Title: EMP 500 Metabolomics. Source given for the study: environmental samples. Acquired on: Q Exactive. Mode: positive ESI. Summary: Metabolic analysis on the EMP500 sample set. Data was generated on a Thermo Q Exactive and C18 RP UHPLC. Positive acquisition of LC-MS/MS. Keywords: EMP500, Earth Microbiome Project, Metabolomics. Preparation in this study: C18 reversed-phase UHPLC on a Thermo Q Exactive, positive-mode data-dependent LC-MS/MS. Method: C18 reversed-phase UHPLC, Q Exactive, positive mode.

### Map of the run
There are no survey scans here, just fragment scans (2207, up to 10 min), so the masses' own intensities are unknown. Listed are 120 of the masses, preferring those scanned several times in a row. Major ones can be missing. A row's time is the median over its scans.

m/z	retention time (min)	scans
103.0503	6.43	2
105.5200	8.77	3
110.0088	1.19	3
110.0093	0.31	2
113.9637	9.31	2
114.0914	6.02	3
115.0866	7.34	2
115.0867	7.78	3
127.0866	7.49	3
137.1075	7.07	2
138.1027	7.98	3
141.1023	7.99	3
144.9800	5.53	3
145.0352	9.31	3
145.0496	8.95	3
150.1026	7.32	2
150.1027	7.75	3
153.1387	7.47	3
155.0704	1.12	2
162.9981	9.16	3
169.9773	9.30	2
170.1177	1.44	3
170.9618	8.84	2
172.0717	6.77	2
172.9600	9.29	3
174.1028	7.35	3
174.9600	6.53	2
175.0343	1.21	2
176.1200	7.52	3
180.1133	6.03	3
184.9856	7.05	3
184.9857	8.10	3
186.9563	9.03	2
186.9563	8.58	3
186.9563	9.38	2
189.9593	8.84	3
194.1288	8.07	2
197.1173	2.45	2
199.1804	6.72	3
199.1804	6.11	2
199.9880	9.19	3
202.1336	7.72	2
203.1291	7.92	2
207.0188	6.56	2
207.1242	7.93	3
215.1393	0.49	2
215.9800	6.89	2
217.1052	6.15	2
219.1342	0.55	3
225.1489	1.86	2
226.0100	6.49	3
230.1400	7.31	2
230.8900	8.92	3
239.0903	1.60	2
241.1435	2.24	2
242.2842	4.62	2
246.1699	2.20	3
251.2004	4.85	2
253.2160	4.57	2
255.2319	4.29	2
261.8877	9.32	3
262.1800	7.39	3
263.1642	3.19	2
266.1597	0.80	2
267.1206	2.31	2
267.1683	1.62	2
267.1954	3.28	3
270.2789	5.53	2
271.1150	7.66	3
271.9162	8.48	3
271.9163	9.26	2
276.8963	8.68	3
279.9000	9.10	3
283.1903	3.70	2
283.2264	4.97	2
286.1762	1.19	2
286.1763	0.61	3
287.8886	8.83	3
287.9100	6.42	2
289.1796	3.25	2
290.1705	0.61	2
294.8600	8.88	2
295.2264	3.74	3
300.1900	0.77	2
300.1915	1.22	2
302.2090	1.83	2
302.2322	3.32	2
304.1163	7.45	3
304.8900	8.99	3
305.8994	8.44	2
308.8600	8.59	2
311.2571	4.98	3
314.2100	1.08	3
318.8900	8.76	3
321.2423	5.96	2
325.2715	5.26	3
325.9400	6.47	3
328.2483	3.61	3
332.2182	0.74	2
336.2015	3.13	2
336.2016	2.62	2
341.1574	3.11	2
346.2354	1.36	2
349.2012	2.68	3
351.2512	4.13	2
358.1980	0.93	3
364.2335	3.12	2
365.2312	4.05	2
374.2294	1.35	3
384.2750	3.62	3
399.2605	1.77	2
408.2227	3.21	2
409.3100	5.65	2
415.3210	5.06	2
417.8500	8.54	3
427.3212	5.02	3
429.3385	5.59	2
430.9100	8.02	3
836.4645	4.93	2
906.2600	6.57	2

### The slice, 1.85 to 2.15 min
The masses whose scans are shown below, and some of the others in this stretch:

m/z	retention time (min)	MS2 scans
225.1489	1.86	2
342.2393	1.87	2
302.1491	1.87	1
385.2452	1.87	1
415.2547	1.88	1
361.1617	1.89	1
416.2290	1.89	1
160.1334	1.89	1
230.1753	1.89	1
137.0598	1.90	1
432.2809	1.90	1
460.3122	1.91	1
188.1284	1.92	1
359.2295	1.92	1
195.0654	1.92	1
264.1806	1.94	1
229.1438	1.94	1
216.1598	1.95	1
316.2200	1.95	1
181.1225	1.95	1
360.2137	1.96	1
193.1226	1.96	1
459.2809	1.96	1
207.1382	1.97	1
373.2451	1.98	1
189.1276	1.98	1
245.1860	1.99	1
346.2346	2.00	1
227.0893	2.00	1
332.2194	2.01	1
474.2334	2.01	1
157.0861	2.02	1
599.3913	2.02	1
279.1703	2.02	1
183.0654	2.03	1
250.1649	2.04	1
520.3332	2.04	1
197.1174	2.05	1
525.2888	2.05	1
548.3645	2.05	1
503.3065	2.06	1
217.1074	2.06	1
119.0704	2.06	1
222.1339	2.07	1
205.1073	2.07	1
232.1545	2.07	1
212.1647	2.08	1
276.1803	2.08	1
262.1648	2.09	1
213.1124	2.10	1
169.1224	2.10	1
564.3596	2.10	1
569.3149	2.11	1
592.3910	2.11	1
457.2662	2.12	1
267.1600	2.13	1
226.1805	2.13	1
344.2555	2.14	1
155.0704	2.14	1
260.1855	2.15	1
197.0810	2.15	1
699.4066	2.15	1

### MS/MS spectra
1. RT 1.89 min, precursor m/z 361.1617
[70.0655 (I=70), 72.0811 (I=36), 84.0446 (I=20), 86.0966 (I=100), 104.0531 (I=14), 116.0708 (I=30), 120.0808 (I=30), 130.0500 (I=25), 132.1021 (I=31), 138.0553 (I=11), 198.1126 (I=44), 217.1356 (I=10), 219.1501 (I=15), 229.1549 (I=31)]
Ion C15H25N2O8+, likely [M+H]+ of C15H24N2O8; structure open. (p = 0.89). Class: Carboxylic acids and derivatives.
Candidates for C15H24N2O8 [M+H]+, with the chance of each:
  CC(C)CC(NC(=O)CCC(NC(=O)CCC(=O)O)C(=O)O)C(=O)O (in silico): 0.08
  CCC(C)C(NC(=O)CCC(NC(=O)CCC(=O)O)C(=O)O)C(=O)O (in silico): 0.03
  none of these: 0.89
Annotated peaks:
  70.0655 C4H8N+
  72.0811 C4H10N+
  84.0446 C4H6NO+
  86.0966 C5H12N+
  116.0708 C5H10NO2+
  120.0808 C8H10N+
  130.0500 C5H8NO3+
  132.1021 C6H14NO2+
  138.0553 C7H8NO2+
  198.1126 C10H16NO3+ loss of C5H9NO5
  219.1501 C13H19N2O+ loss of C2H6O7
  229.1549 C11H21N2O3+ loss of C4H4O5

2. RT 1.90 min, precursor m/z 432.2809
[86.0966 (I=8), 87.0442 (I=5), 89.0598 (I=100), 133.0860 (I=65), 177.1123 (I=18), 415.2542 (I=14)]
Likely Nonaethylene glycol, OCCOCCOCCOCCOCCOCCOCCOCCOCCO (C18H38O10, [M+NH4]+). (p = 0.88). Class: Organooxygen compounds.
Candidates for C18H38O10 [M+NH4]+, with the chance of each:
  Nonaethylene glycol, OCCOCCOCCOCCOCCOCCOCCOCCOCCO: 0.88
  none of these: 0.12
Annotated peaks:
  87.0442 C4H7O2+
  89.0598 C4H9O2+ (piece *CCOCCO)
  133.0860 C6H13O3+ (piece *CCOCCOCCO)
  177.1123 C8H17O4+ (piece *CCOCCOCCOCCO)
  415.2542 C18H39O10+ loss of NH3

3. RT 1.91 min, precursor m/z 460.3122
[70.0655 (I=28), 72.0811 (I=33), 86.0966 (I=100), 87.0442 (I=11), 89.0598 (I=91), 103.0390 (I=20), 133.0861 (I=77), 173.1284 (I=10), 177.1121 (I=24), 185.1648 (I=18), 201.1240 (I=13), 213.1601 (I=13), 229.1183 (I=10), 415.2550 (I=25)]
Best ion formula, uncertain: C20H46NO10+. (p = 0.75). Class: Organooxygen compounds. A better scan would help confirm this.
Annotated peaks:
  87.0442 C4H7O2+
  89.0598 C4H9O2+
  103.0390 C4H7O3+
  133.0861 C6H13O3+
  177.1121 C8H17O4+
  415.2550 C18H39O10+ loss of C2H7N

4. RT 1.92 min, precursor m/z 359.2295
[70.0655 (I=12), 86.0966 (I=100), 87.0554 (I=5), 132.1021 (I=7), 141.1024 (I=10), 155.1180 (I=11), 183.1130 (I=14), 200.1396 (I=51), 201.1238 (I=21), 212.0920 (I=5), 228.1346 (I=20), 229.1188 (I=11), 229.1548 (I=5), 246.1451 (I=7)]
Tentatively Asn-Leu-Ile, CCC(C)C(NC(=O)C(CC(C)C)NC(=O)C(N)CC(N)=O)C(=O)O or a related isomer (C16H30N4O5, [M+H]+). (p = 0.52). Class: Polypeptides.
Annotated peaks:
  70.0655 C4H8N+
  86.0966 C5H12N+
  87.0554 C3H7N2O+
  132.1021 C6H14NO2+
  141.1024 C7H13N2O+
  155.1180 C8H15N2O+
  183.1130 C9H15N2O2+ loss of C7H16N2O3
  200.1396 C9H18N3O2+ loss of C7H13NO3
  201.1238 C9H17N2O3+ loss of C7H14N2O2
  212.0920 C10H14NO4+ loss of C6H17N3O
  228.1346 C10H18N3O3+ loss of C6H13NO2
  229.1188 C10H17N2O4+ loss of C6H14N2O
  229.1548 C11H21N2O3+ loss of C5H10N2O2
  246.1451 C10H20N3O4+ loss of C6H11NO

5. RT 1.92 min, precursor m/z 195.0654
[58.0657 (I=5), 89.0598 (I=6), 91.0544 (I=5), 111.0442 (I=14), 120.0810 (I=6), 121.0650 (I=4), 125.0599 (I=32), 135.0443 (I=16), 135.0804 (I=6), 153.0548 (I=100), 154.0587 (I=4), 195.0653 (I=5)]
Composition C10H11O4+; not identified further. (p = 1.00).
Annotated peaks:
  91.0544 C7H7+ loss of C3H4O4
  111.0442 C6H7O2+ loss of C4H4O2
  121.0650 C8H9O+ loss of C2H2O3
  125.0599 C7H9O2+ loss of C3H2O2
  135.0443 C8H7O2+ loss of C2H4O2
  153.0548 C8H9O3+ loss of C2H2O
  195.0653 C10H11O4+ (precursor)

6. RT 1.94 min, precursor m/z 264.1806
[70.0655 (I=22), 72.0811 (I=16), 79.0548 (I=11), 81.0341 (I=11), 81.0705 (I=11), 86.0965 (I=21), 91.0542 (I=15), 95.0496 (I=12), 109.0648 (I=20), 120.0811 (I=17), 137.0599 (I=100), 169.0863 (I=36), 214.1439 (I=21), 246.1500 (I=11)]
Ion C12H26NO5+, likely [M+H]+ of C12H25NO5; structure open. (p = 0.78). Class: Carboxylic acids and derivatives. A better scan would help confirm this.
Candidates for C12H25NO5 [M+H]+, with the chance of each:
  CCCCCC(NCC(O)C(O)CO)C(=O)OC (in silico): 0.13
  none of these: 0.87
Annotated peaks:
  70.0655 C4H8N+ loss of C8H18O5
  72.0811 C4H10N+ loss of C8H16O5
  79.0548 C6H7+
  81.0341 C5H5O+
  81.0705 C6H9+
  86.0965 C5H12N+ loss of C7H14O5
  91.0542 C7H7+
  95.0496 C6H7O+
  109.0648 C7H9O+
  120.0811 C8H10N+
  137.0599 C8H9O2+
  169.0863 C9H13O3+
  214.1439 C11H20NO3+

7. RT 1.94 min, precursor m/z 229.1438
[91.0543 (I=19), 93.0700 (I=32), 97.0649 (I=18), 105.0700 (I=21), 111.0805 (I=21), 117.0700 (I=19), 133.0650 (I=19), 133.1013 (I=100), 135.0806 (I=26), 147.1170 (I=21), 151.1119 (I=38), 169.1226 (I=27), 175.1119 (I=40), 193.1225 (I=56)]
Losses from the precursor: 2 H2O to 193.1225, 3 H2O to 175.1119, C2H4O2 to 169.1226. Fragments with one fitting formula: 93.0700 C7H9+.

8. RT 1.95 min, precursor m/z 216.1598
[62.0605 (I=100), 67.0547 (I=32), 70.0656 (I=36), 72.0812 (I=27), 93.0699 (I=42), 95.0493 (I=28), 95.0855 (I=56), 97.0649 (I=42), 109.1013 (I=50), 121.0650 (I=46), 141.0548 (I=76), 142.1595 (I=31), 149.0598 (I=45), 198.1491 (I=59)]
Composition C11H22NO3+; not identified further. A better scan would help confirm this. (p = 0.96).
Annotated peaks:
  62.0605 C2H8NO+ loss of C9H14O2
  67.0547 C5H7+ loss of C6H15NO3
  70.0656 C4H8N+ loss of C7H14O3
  72.0812 C4H10N+ loss of C7H12O3
  93.0699 C7H9+
  95.0493 C6H7O+
  95.0855 C7H11+ loss of C4H11NO3
  97.0649 C6H9O+ loss of C5H13NO2
  109.1013 C8H13+ loss of C3H9NO3
  121.0650 C8H9O+
  142.1595 C9H20N+ loss of C2H2O3
  198.1491 C11H20NO2+ loss of H2O

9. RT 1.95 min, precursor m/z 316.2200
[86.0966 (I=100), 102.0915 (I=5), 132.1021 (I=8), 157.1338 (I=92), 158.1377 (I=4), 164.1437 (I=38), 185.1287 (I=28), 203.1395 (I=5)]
Ion C15H30N3O4+, likely [M+H]+ of C15H29N3O4; structure open. (p = 0.75).
Annotated peaks:
  86.0966 C5H12N+
  102.0915 C5H12NO+
  132.1021 C6H14NO2+ loss of C9H16N2O2
  157.1338 C8H17N2O+ loss of C7H13NO3
  164.1437 C11H18N+ loss of C4H12N2O4
  185.1287 C9H17N2O2+ loss of C6H13NO2
  203.1395 C9H19N2O3+ loss of C6H11NO

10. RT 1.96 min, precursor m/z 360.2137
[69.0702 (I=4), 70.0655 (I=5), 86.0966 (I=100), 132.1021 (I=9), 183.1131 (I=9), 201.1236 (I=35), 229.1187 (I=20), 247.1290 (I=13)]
Ion C16H30N3O6+, likely [M+H]+ of C16H29N3O6; structure open. (p = 1.00).
Candidates for C16H29N3O6 [M+H]+, with the chance of each:
  Ile-Asp-Ile, CCC(C)C(N)C(=O)NC(CC(=O)O)C(=O)NC(C(=O)O)C(C)CC: 0.13
  Leu-Asp-Ile, CCC(C)C(NC(=O)C(CC(=O)O)NC(=O)C(N)CC(C)C)C(=O)O: 0.08
  Ile-Asp-Leu, CCC(C)C(N)C(=O)NC(CC(=O)O)C(=O)NC(CC(C)C)C(=O)O: 0.06
  Leu-Asp-Leu, CC(C)CC(N)C(=O)NC(CC(=O)O)C(=O)NC(CC(C)C)C(=O)O: 0.06
  none of these: 0.67
Annotated peaks:
  69.0702 C5H9+
  70.0655 C4H8N+
  86.0966 C5H12N+
  132.1021 C6H14NO2+
  183.1131 C9H15N2O2+ loss of C7H15NO4
  201.1236 C9H17N2O3+ loss of C7H13NO3
  229.1187 C10H17N2O4+ loss of C6H13NO2
  247.1290 C10H19N2O5+ loss of C6H11NO

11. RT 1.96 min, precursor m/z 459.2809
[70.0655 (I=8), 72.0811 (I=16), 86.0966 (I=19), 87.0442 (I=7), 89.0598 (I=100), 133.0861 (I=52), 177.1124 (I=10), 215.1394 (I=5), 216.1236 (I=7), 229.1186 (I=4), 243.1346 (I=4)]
Fragments with one fitting formula: 89.0598 C4H9O2+, 87.0442 C4H7O2+, 86.0966 C5H12N+, 72.0811 C4H10N+, 70.0655 C4H8N+. Often a marker: 89.0598 (polyethylene glycol unit), 86.0966 (leucine or isoleucine immonium); isomers are possible.

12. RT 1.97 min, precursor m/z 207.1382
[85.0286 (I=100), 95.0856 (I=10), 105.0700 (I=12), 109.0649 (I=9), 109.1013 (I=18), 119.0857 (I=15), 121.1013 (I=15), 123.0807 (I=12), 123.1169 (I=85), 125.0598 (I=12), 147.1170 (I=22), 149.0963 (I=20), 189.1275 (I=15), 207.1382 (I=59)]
Ion C13H19O2+, likely [M+H]+ of C13H18O2; structure open. (p = 0.86).
Annotated peaks:
  85.0286 C4H5O2+ loss of C9H14
  95.0856 C7H11+ loss of C6H8O2
  105.0700 C8H9+ loss of C5H10O2
  109.0649 C7H9O+ loss of C6H10O
  109.1013 C8H13+ loss of C5H6O2
  119.0857 C9H11+ loss of C4H8O2
  123.0807 C8H11O+ loss of C5H8O
  123.1169 C9H15+ loss of C4H4O2
  125.0598 C7H9O2+ loss of C6H10
  147.1170 C11H15+ loss of C2H4O2
  149.0963 C10H13O+ loss of C3H6O
  189.1275 C13H17O+ loss of H2O
  207.1382 C13H19O2+ (precursor)

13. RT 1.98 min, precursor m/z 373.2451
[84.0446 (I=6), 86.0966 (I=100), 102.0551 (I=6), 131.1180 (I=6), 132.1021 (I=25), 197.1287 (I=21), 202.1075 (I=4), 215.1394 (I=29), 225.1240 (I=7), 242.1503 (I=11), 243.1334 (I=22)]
Ion C17H33N4O5+, likely [M+H]+ of C17H32N4O5; structure open. A better scan would help confirm this. (p = 0.86).
Annotated peaks:
  84.0446 C4H6NO+
  86.0966 C5H12N+
  102.0551 C4H8NO2+
  131.1180 C6H15N2O+
  132.1021 C6H14NO2+
  197.1287 C10H17N2O2+ loss of C7H16N2O3
  202.1075 C9H16NO4+ loss of C8H17N3O
  215.1394 C10H19N2O3+ loss of C7H14N2O2
  225.1240 C11H17N2O3+ loss of C6H16N2O2
  242.1503 C11H20N3O3+ loss of C6H13NO2
  243.1334 C11H19N2O4+ loss of C6H14N2O

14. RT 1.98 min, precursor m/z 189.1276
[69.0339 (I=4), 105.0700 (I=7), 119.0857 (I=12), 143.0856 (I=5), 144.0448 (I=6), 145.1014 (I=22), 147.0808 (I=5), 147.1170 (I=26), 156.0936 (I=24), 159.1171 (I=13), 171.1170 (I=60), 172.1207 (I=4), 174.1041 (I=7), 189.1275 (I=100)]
Appears at about the same time as scan 12, and together they fit one molecule, C13H18O2, as [M+H]+ there and [M+H-H2O]+ here. So this ion is probably C13H17O+.
Annotated peaks:
  69.0339 C4H5O+ loss of C9H12
  105.0700 C8H9+ loss of C5H8O
  119.0857 C9H11+ loss of C4H6O
  143.0856 C11H11+ loss of C2H6O
  145.1014 C11H13+ loss of C2H4O
  147.0808 C10H11O+ loss of C3H6
  147.1170 C11H15+ loss of C2H2O
  156.0936 C12H12+•
  159.1171 C12H15+ loss of CH2O
  171.1170 C13H15+ loss of H2O
  174.1041 C12H14O+•
  189.1275 C13H17O+ (precursor)

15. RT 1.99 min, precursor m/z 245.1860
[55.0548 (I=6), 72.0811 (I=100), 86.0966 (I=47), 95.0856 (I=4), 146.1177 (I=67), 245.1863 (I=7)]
Ion C12H25N2O3+, likely [M+H]+ of C12H24N2O3; structure open. (p = 1.00). Class: Carboxylic acids and derivatives.
Annotated peaks:
  55.0548 C4H7+ loss of C8H18N2O3
  72.0811 C4H10N+ loss of C8H15NO3
  86.0966 C5H12N+ loss of C7H13NO3
  95.0856 C7H11+ loss of C5H14N2O3
  146.1177 C7H16NO2+ loss of C5H9NO
  245.1863 C12H25N2O3+ (precursor)

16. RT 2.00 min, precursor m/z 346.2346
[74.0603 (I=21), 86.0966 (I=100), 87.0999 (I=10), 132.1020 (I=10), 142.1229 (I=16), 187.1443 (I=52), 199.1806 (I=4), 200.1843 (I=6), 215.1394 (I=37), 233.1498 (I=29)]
Ion C16H32N3O5+, likely [M+H]+ of C16H31N3O5; structure open. (p = 0.98). Class: Polypeptides.
Candidates for C16H31N3O5 [M+H]+, with the chance of each:
  Thr-Ile-Ile, CCC(C)C(NC(=O)C(NC(=O)C(N)C(C)O)C(C)CC)C(=O)O: 0.13
  Thr-Ile-Leu, CCC(C)C(NC(=O)C(N)C(C)O)C(=O)NC(CC(C)C)C(=O)O: 0.07
  Thr-Leu-Ile, CCC(C)C(NC(=O)C(CC(C)C)NC(=O)C(N)C(C)O)C(=O)O: 0.05
  none of these: 0.75
Annotated peaks:
  74.0603 C3H8NO+
  86.0966 C5H12N+
  132.1020 C6H14NO2+
  142.1229 C8H16NO+
  187.1443 C9H19N2O2+ loss of C7H13NO3
  199.1806 C11H23N2O+ loss of C5H9NO4
  215.1394 C10H19N2O3+ loss of C6H13NO2
  233.1498 C10H21N2O4+ loss of C6H11NO

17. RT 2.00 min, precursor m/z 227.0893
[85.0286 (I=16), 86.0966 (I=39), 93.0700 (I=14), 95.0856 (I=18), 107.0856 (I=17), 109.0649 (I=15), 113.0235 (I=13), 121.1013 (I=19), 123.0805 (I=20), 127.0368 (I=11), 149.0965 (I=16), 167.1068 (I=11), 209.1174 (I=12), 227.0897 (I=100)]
Fragments with one fitting formula: 95.0856 C7H11+, 85.0286 C4H5O2+.

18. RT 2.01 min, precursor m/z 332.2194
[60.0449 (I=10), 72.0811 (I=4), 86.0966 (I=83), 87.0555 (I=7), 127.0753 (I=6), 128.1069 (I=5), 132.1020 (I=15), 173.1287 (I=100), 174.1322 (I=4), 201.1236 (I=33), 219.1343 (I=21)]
Ion C15H30N3O5+, likely [M+H]+ of C15H29N3O5; structure open. (p = 0.97).
Candidates for C15H29N3O5 [M+H]+, with the chance of each:
  Ile-Ser-Ile, CCC(C)C(N)C(=O)NC(CO)C(=O)NC(C(=O)O)C(C)CC: 0.11
  Leu-Ser-Leu, CC(C)CC(N)C(=O)NC(CO)C(=O)NC(CC(C)C)C(=O)O: 0.06
  Ile-Ser-Leu, CCC(C)C(N)C(=O)NC(CO)C(=O)NC(CC(C)C)C(=O)O: 0.04
  Leu-Ser-Ile, CCC(C)C(NC(=O)C(CO)NC(=O)C(N)CC(C)C)C(=O)O: 0.04
  none of these: 0.75
Annotated peaks:
  60.0449 C2H6NO+
  72.0811 C4H10N+
  86.0966 C5H12N+
  87.0555 C3H7N2O+
  127.0753 C7H11O2+
  128.1069 C7H14NO+
  132.1020 C6H14NO2+
  173.1287 C8H17N2O2+ loss of C7H13NO3
  201.1236 C9H17N2O3+ loss of C6H13NO2
  219.1343 C9H19N2O4+ loss of C6H11NO

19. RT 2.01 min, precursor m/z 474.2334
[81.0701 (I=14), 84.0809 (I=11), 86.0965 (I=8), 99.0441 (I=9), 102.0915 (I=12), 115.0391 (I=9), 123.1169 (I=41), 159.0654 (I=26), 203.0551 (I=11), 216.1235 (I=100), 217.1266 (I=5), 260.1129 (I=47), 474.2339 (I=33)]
Best ion formula, uncertain: C22H36NO10+. (p = 0.70).
Annotated peaks:
  81.0701 C6H9+
  84.0809 C5H10N+
  86.0965 C5H12N+
  99.0441 C5H7O2+
  102.0915 C5H12NO+
  115.0391 C5H7O3+
  123.1169 C9H15+
  159.0654 C7H11O4+
  203.0551 C8H11O6+
  216.1235 C10H18NO4+
  260.1129 C11H18NO6+
  474.2339 C22H36NO10+ (precursor)

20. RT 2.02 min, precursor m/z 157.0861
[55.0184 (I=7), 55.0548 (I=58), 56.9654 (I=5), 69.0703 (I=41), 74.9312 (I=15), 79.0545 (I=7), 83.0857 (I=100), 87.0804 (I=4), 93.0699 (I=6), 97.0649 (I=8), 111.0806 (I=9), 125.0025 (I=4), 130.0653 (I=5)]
Composition C8H13O3+; not identified further. (p = 1.00).
Annotated peaks:
  55.0184 C3H3O+ loss of C5H10O2
  55.0548 C4H7+ loss of C4H6O3
  69.0703 C5H9+ loss of C3H4O3
  79.0545 C6H7+ loss of C2H6O3
  83.0857 C6H11+ loss of C2H2O3
  87.0804 C5H11O+ loss of C3H2O2
  93.0699 C7H9+ loss of CH2O2 + H2O
  97.0649 C6H9O+ loss of C2H4O2
  111.0806 C7H11O+ loss of CH2O2

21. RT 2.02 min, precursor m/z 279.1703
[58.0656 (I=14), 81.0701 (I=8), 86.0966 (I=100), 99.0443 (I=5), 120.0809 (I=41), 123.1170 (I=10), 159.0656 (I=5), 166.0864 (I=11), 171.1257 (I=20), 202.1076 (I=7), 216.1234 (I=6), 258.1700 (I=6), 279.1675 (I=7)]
Ion C15H23N2O3+, likely [M+H]+ of C15H22N2O3; structure open. (p = 0.96). Class: Carboxylic acids and derivatives.
Annotated peaks:
  58.0656 C3H8N+
  81.0701 C6H9+ loss of C9H14N2O3
  86.0966 C5H12N+ loss of C10H11NO3
  99.0443 C5H7O2+ loss of C10H16N2O
  120.0809 C8H10N+ loss of C7H13NO3
  123.1170 C9H15+ loss of C6H8N2O3
  166.0864 C9H12NO2+ loss of C6H11NO
  279.1675 C15H23N2O3+ (precursor)

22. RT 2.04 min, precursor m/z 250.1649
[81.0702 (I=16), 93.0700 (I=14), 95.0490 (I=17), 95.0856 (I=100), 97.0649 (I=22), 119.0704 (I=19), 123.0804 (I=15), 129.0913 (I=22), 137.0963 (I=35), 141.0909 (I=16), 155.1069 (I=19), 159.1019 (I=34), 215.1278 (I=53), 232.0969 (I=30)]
Ion C11H24NO5+, likely [M+NH4]+ of C11H20O5; structure open. (p = 0.94).
Annotated peaks:
  81.0702 C6H9+
  93.0700 C7H9+
  95.0490 C6H7O+
  95.0856 C7H11+
  97.0649 C6H9O+
  119.0704 C5H11O3+ loss of C6H13NO2
  123.0804 C8H11O+
  129.0913 C7H13O2+ loss of C4H11NO3
  137.0963 C9H13O+
  141.0909 C8H13O2+
  155.1069 C9H15O2+
  159.1019 C8H15O3+ loss of C3H9NO2
  215.1278 C11H19O4+ loss of H2O + NH3

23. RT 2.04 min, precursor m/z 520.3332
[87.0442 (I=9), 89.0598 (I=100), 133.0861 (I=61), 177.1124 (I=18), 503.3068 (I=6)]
C22H46O12, seen as [M+NH4]+. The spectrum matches undecaethylene glycol, OCCOCCOCCOCCOCCOCCOCCOCCOCCOCCOCCO (MSI level 2). (Organic oxygen compounds / Organooxygen compounds).
Annotated peaks:
  87.0442 C4H7O2+
  89.0598 C4H9O2+ (piece *CCOCCO)
  133.0861 C6H13O3+ (piece *CCOCCOCCO)
  177.1124 C8H17O4+ (piece *CCOCCOCCOCCO)
  503.3068 C22H47O12+ loss of NH3

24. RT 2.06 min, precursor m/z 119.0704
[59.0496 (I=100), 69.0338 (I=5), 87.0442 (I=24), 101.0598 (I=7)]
Composition C5H11O3+; not identified further. (p = 1.00).
Annotated peaks:
  59.0496 C3H7O+ loss of C2H4O2
  69.0338 C4H5O+
  87.0442 C4H7O2+ loss of CH4O
  101.0598 C5H9O2+ loss of H2O

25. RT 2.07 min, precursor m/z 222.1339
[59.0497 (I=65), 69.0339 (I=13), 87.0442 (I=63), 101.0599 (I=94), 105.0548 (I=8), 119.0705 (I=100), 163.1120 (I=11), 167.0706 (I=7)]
Ion C9H20NO5+, likely [M+NH4]+ of C9H16O5; structure open. (p = 0.99).
Candidates for C9H16O5 [M+NH4]+, with the chance of each:
  [(2R)-4-methoxy-4-oxobutan-2-yl] (3R)-3-hydroxybutanoate, COC(=O)CC(C)OC(=O)CC(C)O (in silico): 0.15
  none of these: 0.85
Annotated peaks:
  59.0497 C3H7O+ loss of C6H13NO4
  69.0339 C4H5O+
  87.0442 C4H7O2+ loss of C5H13NO3
  101.0599 C5H9O2+ loss of C4H11NO3
  105.0548 C4H9O3+ loss of C5H11NO2
  119.0705 C5H11O3+ loss of C4H9NO2

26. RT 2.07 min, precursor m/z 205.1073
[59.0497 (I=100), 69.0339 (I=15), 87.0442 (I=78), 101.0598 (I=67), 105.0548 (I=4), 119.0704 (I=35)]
Comes out with scan 25, and the two masses fit one molecule, C9H16O5, as [M+NH4]+ there and [M+H]+ here. So this ion is probably C9H17O5+.
Candidates for C9H16O5 [M+H]+, with the chance of each:
  [(2R)-4-methoxy-4-oxobutan-2-yl] (3R)-3-hydroxybutanoate, COC(=O)CC(C)OC(=O)CC(C)O (in silico): 0.11
  none of these: 0.89
Annotated peaks:
  59.0497 C3H7O+ loss of C6H10O4
  69.0339 C4H5O+ loss of C5H12O4
  87.0442 C4H7O2+ loss of C5H10O3
  101.0598 C5H9O2+ loss of C4H8O3
  105.0548 C4H9O3+ loss of C5H8O2
  119.0704 C5H11O3+ loss of C4H6O2

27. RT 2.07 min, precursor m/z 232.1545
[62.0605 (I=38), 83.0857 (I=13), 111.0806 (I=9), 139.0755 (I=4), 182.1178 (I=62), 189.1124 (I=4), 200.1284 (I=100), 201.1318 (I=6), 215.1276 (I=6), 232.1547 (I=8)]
Composition C11H22NO4+; not identified further. (p = 1.00).
Annotated peaks:
  62.0605 C2H8NO+ loss of C9H14O3
  83.0857 C6H11+ loss of C5H11NO4
  111.0806 C7H11O+ loss of C4H11NO3
  139.0755 C8H11O2+
  182.1178 C10H16NO2+
  189.1124 C9H17O4+ loss of C2H5N
  200.1284 C10H18NO3+ loss of CH4O
  215.1276 C11H19O4+ loss of NH3
  232.1547 C11H22NO4+ (precursor)

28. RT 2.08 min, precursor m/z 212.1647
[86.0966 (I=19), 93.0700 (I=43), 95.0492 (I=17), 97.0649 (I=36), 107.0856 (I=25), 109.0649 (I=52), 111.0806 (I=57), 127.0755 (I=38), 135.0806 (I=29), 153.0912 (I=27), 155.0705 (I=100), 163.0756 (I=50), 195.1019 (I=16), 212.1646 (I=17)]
Best ion formula, uncertain: C12H22NO2+. (p = 0.63).
Annotated peaks:
  93.0700 C7H9+ loss of C5H13NO2
  95.0492 C6H7O+ loss of C6H15NO
  97.0649 C6H9O+ loss of C6H13NO
  107.0856 C8H11+ loss of C4H11NO2
  109.0649 C7H9O+ loss of C5H13NO
  111.0806 C7H11O+ loss of C5H11NO
  127.0755 C7H11O2+ loss of C5H11N
  135.0806 C9H11O+
  153.0912 C9H13O2+ loss of C3H9N
  212.1646 C12H22NO2+ (precursor)

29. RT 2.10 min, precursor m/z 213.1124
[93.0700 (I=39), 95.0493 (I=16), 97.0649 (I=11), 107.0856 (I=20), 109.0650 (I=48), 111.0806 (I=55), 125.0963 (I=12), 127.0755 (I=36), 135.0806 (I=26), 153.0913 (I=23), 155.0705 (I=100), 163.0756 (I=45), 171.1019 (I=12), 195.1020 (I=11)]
Composition C11H17O4+; not identified further. (p = 1.00).
Annotated peaks:
  93.0700 C7H9+ loss of C4H8O4
  95.0493 C6H7O+ loss of C5H10O3
  97.0649 C6H9O+ loss of C5H8O3
  107.0856 C8H11+ loss of C3H6O4
  109.0650 C7H9O+ loss of C4H8O3
  111.0806 C7H11O+ loss of C4H6O3
  125.0963 C8H13O+ loss of C3H4O3
  127.0755 C7H11O2+ loss of C4H6O2
  135.0806 C9H11O+ loss of C2H6O3
  153.0913 C9H13O2+ loss of C2H4O2
  155.0705 C8H11O3+ loss of C3H6O
  163.0756 C10H11O2+
  171.1019 C9H15O3+ loss of C2H2O
  195.1020 C11H15O3+ loss of H2O

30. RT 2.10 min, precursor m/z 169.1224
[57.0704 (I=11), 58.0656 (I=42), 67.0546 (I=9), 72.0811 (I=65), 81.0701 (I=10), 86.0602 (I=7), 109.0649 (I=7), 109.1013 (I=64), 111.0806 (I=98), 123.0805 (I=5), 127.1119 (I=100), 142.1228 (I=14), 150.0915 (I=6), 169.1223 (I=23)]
Ion C10H17O2+, likely [M+H]+ of C10H16O2; structure open. (p = 0.96).
Annotated peaks:
  57.0704 C4H9+ loss of C6H8O2
  67.0546 C5H7+ loss of C5H10O2
  81.0701 C6H9+ loss of C4H8O2
  109.0649 C7H9O+ loss of C3H8O
  109.1013 C8H13+ loss of C2H4O2
  111.0806 C7H11O+ loss of C3H6O
  123.0805 C8H11O+ loss of C2H6O
  127.1119 C8H15O+ loss of C2H2O
  169.1223 C10H17O2+ (precursor)

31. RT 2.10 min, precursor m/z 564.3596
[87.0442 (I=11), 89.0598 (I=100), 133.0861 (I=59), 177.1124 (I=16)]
Neutral formula C24H50O13 ([M+NH4]+); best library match dodecaethylene glycol, SMILES OCCOCCOCCOCCOCCOCCOCCOCCOCCOCCOCCOCCO.
Annotated peaks:
  87.0442 C4H7O2+
  89.0598 C4H9O2+ (piece *CCOCCO)
  133.0861 C6H13O3+ (piece *CCOCCOCCO)
  177.1124 C8H17O4+ (piece *CCOCCOCCOCCO)

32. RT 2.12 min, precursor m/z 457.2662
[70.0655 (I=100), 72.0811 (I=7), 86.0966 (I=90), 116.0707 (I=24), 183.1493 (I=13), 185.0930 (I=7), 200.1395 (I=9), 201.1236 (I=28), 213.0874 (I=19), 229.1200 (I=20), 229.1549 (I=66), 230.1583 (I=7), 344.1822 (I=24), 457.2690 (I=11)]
Ion C21H37N4O7+, likely [M+H]+ of C21H36N4O7; structure open. (p = 0.98).
Annotated peaks:
  70.0655 C4H8N+
  72.0811 C4H10N+
  86.0966 C5H12N+
  116.0707 C5H10NO2+
  183.1493 C10H19N2O+
  185.0930 C8H13N2O3+
  200.1395 C9H18N3O2+
  201.1236 C9H17N2O3+
  213.0874 C9H13N2O4+
  229.1200 C10H17N2O4+
  229.1549 C11H21N2O3+
  344.1822 C15H26N3O6+ loss of C6H11NO
  457.2690 C21H37N4O7+ (precursor)

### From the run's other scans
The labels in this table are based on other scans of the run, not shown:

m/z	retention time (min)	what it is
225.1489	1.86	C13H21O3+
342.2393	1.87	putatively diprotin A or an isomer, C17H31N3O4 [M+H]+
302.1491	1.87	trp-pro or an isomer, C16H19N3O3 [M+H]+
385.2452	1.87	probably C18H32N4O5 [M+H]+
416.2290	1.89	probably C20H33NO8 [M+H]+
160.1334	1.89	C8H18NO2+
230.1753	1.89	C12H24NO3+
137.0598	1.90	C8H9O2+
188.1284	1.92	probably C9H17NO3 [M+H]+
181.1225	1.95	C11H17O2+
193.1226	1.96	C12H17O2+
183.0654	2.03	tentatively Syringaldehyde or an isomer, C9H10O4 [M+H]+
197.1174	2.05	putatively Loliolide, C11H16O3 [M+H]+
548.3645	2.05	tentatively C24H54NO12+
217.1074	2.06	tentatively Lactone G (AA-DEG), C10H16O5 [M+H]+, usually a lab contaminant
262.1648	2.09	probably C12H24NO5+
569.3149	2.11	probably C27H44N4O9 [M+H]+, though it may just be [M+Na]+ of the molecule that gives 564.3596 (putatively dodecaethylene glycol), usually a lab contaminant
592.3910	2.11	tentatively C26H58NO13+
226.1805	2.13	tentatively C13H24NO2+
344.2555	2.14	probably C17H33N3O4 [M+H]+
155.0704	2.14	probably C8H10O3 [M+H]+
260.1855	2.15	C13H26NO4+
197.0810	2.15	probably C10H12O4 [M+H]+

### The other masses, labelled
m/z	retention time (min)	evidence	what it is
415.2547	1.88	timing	probably [M+H]+ of the molecule that gives 432.2809 (likely Nonaethylene glycol), usually a lab contaminant
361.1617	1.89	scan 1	probably C15H24N2O8 [M+H]+
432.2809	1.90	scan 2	likely Nonaethylene glycol, C18H38O10 [M+NH4]+, usually a lab contaminant
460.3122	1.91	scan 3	tentatively C20H46NO10+
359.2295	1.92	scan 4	tentatively Asn-Leu-Ile or an isomer, C16H30N4O5 [M+H]+
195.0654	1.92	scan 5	C10H11O4+
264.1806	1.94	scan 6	probably C12H25NO5 [M+H]+
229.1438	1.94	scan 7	unlabelled
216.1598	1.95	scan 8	probably C11H22NO3+
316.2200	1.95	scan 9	probably C15H29N3O4 [M+H]+
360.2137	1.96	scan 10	probably C16H29N3O6 [M+H]+
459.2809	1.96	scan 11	unlabelled
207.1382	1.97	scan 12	probably C13H18O2 [M+H]+
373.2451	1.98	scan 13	probably C17H32N4O5 [M+H]+
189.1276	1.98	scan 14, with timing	probably [M+H-H2O]+ of the molecule that gives 207.1382 (C13H18O2)
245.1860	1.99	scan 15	probably C12H24N2O3 [M+H]+
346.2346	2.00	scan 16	probably C16H31N3O5 [M+H]+
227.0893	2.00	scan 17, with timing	probably [M+Na]+ of the molecule that gives 205.1073 (C9H16O5)
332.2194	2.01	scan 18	probably C15H29N3O5 [M+H]+
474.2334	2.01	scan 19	tentatively C22H36NO10+
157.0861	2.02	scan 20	C8H13O3+
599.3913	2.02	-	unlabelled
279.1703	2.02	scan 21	probably C15H22N2O3 [M+H]+
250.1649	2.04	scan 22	probably C11H20O5 [M+NH4]+
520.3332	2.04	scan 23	putatively undecaethylene glycol, C22H46O12 [M+NH4]+, usually a lab contaminant
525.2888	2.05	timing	probably [M+Na]+ of the molecule that gives 520.3332 (putatively undecaethylene glycol), usually a lab contaminant
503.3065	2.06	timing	probably [M+H]+ of the molecule that gives 520.3332 (putatively undecaethylene glycol), usually a lab contaminant
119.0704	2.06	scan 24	C5H11O3+
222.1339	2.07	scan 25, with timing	probably [M+NH4]+ of the molecule that gives 205.1073 (C9H16O5)
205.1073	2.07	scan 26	probably C9H16O5 [M+H]+
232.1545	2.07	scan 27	C11H22NO4+
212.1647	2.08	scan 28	tentatively C12H22NO2+
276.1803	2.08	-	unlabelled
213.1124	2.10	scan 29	C11H17O4+
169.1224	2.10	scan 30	probably C10H16O2 [M+H]+
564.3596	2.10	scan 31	putatively dodecaethylene glycol, C24H50O13 [M+NH4]+, usually a lab contaminant
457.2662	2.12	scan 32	probably C21H36N4O7 [M+H]+
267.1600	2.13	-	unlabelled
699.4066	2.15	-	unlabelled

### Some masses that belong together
- At 1.90 min, 2 masses probably come from one molecule, likely Nonaethylene glycol (C18H38O10), usually a lab contaminant: 432.2809 [M+NH4]+ and 415.2547 [M+H]+.
- At 1.97 min, 2 masses probably come from one molecule, C13H18O2: 207.1382 [M+H]+ and 189.1276 [M+H-H2O]+.
- At 2.04 min, 3 masses probably come from one molecule, putatively undecaethylene glycol (C22H46O12), usually a lab contaminant: 520.3332 [M+NH4]+, 503.3065 [M+H]+ and 525.2888 [M+Na]+.
- At 2.07 min, 3 masses probably come from one molecule, C9H16O5: 205.1073 [M+H]+, 227.0893 [M+Na]+ and 222.1339 [M+NH4]+.